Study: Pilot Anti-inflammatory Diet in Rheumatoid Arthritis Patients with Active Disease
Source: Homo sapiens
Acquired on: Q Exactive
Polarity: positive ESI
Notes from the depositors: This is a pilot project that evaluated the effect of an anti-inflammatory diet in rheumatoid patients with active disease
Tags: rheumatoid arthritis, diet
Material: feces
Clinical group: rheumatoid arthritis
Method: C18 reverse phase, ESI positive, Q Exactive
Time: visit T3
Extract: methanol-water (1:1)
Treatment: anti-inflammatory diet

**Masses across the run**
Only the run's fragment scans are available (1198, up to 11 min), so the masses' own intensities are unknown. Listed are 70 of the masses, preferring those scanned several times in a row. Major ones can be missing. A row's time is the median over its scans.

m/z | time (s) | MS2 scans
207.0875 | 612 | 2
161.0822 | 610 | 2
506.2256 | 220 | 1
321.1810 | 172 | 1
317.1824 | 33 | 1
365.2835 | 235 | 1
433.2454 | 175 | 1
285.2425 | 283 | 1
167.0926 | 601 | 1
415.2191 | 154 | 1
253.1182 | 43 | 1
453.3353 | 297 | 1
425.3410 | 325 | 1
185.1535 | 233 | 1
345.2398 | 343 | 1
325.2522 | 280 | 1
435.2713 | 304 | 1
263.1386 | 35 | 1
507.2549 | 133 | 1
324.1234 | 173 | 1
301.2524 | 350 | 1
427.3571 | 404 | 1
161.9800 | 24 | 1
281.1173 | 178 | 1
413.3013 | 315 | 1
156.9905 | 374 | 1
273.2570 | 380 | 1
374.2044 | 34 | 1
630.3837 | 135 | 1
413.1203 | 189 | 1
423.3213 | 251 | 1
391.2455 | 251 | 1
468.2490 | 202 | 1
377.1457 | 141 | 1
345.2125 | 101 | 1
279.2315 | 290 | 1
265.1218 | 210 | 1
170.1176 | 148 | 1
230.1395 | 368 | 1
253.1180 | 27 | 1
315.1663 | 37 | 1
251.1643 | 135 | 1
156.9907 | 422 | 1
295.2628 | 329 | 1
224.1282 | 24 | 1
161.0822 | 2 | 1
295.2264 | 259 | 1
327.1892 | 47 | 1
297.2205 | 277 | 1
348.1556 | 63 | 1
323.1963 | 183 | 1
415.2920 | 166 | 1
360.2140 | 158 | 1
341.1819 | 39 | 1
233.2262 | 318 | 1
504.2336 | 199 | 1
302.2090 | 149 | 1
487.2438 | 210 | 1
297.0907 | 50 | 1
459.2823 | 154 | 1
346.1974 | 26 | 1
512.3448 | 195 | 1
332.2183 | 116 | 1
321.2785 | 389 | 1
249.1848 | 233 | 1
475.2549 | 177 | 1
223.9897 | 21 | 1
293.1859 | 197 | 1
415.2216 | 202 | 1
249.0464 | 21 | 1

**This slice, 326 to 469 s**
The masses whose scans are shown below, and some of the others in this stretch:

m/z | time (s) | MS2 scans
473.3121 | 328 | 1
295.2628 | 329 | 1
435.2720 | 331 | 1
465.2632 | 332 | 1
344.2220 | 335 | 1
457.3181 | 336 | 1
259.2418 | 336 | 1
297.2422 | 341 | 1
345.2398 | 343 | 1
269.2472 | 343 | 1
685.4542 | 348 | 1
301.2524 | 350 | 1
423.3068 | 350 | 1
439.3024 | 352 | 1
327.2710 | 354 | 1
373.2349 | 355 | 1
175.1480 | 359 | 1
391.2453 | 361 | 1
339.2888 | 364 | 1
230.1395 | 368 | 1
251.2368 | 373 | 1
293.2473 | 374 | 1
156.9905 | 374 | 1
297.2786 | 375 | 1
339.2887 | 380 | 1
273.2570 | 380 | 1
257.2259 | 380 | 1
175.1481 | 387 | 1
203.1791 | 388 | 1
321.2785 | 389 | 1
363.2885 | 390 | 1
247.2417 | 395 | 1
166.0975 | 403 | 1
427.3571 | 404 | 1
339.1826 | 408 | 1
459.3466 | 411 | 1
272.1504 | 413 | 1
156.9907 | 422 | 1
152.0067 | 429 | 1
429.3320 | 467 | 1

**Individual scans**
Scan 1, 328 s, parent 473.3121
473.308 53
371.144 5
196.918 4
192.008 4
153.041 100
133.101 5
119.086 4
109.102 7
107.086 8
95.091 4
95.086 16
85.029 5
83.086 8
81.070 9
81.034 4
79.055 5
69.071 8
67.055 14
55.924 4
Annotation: By mass alone: 109.102 C8H13+, 107.086 C8H11+, 95.086 C7H11+, 85.029 C4H5O2+, 83.086 C6H11+, 81.070 C6H9+, 79.055 C6H7+, 69.071 C5H9+, 67.055 C5H7+. Candidate ion formulas, none certain: C26H41N4O4+ 0.13. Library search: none.

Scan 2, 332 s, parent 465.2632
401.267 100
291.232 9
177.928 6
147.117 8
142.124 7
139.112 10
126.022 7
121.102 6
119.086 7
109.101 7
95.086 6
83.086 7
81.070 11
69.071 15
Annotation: By mass alone: 147.117 C11H15+, 139.112 C9H15O+, 121.102 C9H13+, 119.086 C9H11+, 109.101 C8H13+, 95.086 C7H11+, 83.086 C6H11+, 81.070 C6H9+, 69.071 C5H9+. No confident formula. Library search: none.

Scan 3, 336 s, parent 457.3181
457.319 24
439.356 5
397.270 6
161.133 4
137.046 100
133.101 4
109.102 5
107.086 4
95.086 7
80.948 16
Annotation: Best ion formula, uncertain: C26H41N4O3+. Estimated probability 0.56.
Fragment ions: 457.319 precursor; 137.046 C5H5N4O+; 133.101 C10H13+; 109.102 C8H13+; 95.086 C7H11+

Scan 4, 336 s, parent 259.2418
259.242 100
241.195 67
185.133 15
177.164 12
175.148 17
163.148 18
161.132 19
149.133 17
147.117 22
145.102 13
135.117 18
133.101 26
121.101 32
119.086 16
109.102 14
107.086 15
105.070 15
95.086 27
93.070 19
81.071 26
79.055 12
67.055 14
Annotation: Ion formula C19H31+; adduct and structure open. Estimated probability 1.00.
Fragment ions: 259.242 precursor; 177.164 C13H21+; 175.148 C13H19+; 163.148 C12H19+; 161.132 C12H17+; 149.133 C11H17+; 147.117 C11H15+; 145.102 C11H13+; 135.117 C10H15+; 133.101 C10H13+; 121.101 C9H13+; 119.086 C9H11+; 109.102 C8H13+; 107.086 C8H11+; 105.070 C8H9+; 95.086 C7H11+; 93.070 C7H9+; 81.071 C6H9+; 79.055 C6H7+; 67.055 C5H7+

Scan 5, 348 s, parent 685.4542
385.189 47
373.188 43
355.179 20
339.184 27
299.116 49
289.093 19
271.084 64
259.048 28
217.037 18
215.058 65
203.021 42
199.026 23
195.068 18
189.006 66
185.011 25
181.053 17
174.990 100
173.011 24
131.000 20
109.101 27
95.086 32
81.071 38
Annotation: By mass alone: 109.101 C8H13+, 95.086 C7H11+, 81.071 C6H9+. Candidate ion formulas, none certain: C36H66N2O8P+ 0.10. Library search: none.

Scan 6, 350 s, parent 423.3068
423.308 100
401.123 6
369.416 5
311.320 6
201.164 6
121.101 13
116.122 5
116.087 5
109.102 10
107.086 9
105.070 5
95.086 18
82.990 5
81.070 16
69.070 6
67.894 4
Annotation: By mass alone: 121.101 C9H13+, 109.102 C8H13+, 107.086 C8H11+, 105.070 C8H9+, 95.086 C7H11+, 81.070 C6H9+, 69.070 C5H9+. No confident formula. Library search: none.

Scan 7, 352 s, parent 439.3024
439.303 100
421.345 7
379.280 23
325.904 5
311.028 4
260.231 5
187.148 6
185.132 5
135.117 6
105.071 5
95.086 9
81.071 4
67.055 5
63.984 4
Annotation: By mass alone: 135.117 C10H15+, 105.071 C8H9+, 95.086 C7H11+, 81.071 C6H9+, 67.055 C5H7+. No confident formula. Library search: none.

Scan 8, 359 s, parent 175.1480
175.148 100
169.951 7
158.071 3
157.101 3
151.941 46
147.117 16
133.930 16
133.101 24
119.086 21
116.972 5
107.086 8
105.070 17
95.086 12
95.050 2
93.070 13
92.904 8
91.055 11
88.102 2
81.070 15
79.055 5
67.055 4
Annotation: Ion formula C13H19+; adduct and structure open. Estimated probability 1.00.
Fragment ions: 175.148 precursor; 147.117 C11H15+; 133.101 C10H13+; 119.086 C9H11+; 107.086 C8H11+; 105.070 C8H9+; 95.086 C7H11+; 93.070 C7H9+; 91.055 C7H7+; 81.070 C6H9+; 79.055 C6H7+; 67.055 C5H7+

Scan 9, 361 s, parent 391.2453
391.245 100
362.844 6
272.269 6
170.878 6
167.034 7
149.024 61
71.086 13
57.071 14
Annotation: Ion C21H36NaO5+, likely [M+Na]+ of C21H36O5; structure open. This scan alone may not settle the call. Estimated probability 0.91.
Fragment ions: 391.245 precursor; 167.034 C8H7O4+; 149.024 C8H5O3+; 71.086 C5H11+; 57.071 C4H9+
Structure candidates for C21H36O5 [M+Na]+, most likely first: 0.08 [(2R,4R)-2-acetyloxy-1-hydroxyheptadec-16-yn-4-yl] acetate, C#CCCCCCCCCCCCC(CC(CO)OC(C)=O)OC(C)=O; 0.05 1,2r-diacetoxy-4r-hydroxy-n-heptadeca-16-yne, C#CCCCCCCCCCCCC(O)CC(COC(C)=O)OC(C)=O; 0.87 something else

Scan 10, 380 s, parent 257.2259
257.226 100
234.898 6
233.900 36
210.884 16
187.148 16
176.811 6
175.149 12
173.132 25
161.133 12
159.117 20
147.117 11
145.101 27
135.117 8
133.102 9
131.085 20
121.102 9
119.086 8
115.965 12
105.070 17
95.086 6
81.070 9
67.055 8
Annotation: Ion formula C19H29+; adduct and structure open. Estimated probability 0.99.
Fragment ions: 257.226 precursor; 187.148 C14H19+; 175.149 C13H19+; 173.132 C13H17+; 161.133 C12H17+; 159.117 C12H15+; 147.117 C11H15+; 145.101 C11H13+; 135.117 C10H15+; 133.102 C10H13+; 131.085 C10H11+; 121.102 C9H13+; 119.086 C9H11+; 105.070 C8H9+; 95.086 C7H11+; 81.070 C6H9+; 67.055 C5H7+
Structure candidates for C19H30O [M+H-H2O]+, most likely first: 0.17 nonadeca-4,8,10,13,16-pentaen-7-ol, CCC=CCC=CCC=CC=CC(O)CC=CCCC; 0.07 CCC=CCC(O)C=CC=CCC=CCC=CCCC (in silico); 0.76 something else

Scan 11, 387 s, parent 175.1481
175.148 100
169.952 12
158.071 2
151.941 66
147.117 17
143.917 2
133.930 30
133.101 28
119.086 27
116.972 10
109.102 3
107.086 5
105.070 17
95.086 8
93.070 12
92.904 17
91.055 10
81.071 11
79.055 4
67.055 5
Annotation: Ion formula C13H19+; adduct and structure open.

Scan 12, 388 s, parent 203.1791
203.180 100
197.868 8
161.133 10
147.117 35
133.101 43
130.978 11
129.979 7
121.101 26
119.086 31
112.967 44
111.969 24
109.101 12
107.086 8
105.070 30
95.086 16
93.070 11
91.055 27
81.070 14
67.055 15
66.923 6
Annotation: Ion formula C15H23+; adduct and structure open. Estimated probability 1.00.
Fragment ions: 203.180 precursor; 161.133 C12H17+; 147.117 C11H15+; 133.101 C10H13+; 121.101 C9H13+; 119.086 C9H11+; 109.101 C8H13+; 107.086 C8H11+; 105.070 C8H9+; 95.086 C7H11+; 93.070 C7H9+; 91.055 C7H7+; 81.070 C6H9+; 67.055 C5H7+

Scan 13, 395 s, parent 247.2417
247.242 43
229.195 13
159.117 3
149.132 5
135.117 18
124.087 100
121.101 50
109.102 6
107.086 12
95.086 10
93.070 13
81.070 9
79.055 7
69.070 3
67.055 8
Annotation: Ion formula C18H31+; adduct and structure open.

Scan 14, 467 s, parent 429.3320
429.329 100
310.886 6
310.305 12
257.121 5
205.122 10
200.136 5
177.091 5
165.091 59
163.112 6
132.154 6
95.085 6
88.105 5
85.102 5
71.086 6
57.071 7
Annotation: By mass alone: 95.085 C7H11+, 85.102 C6H13+, 71.086 C5H11+, 57.071 C4H9+. No confident formula. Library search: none.

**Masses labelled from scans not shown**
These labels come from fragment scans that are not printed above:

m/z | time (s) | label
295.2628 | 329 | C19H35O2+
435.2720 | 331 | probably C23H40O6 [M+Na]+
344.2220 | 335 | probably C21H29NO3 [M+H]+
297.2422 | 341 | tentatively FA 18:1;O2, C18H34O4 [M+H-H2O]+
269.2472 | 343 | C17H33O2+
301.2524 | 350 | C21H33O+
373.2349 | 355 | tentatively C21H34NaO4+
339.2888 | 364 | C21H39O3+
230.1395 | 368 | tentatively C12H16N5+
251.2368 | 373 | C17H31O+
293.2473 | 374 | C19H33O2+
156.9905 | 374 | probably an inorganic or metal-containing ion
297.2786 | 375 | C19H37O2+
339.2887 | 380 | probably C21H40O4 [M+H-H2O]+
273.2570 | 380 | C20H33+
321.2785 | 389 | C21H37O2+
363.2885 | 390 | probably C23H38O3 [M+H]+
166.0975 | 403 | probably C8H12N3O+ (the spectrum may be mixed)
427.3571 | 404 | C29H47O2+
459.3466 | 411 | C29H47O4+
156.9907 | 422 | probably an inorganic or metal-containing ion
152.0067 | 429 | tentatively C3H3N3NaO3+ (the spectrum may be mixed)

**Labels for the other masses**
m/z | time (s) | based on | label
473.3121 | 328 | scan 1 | unknown
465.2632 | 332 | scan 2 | unknown
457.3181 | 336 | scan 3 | tentatively C26H41N4O3+
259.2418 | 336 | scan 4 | C19H31+
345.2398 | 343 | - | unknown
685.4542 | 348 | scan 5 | unknown
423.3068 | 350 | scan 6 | unknown
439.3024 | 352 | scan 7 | unknown
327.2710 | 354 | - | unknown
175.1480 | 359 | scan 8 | C13H19+
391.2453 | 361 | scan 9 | probably C21H36O5 [M+Na]+
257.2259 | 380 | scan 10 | C19H29+
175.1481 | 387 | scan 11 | probably C13H19+
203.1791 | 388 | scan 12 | C15H23+
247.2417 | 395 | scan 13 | probably C18H31+
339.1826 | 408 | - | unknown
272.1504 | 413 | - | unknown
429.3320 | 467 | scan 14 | unknown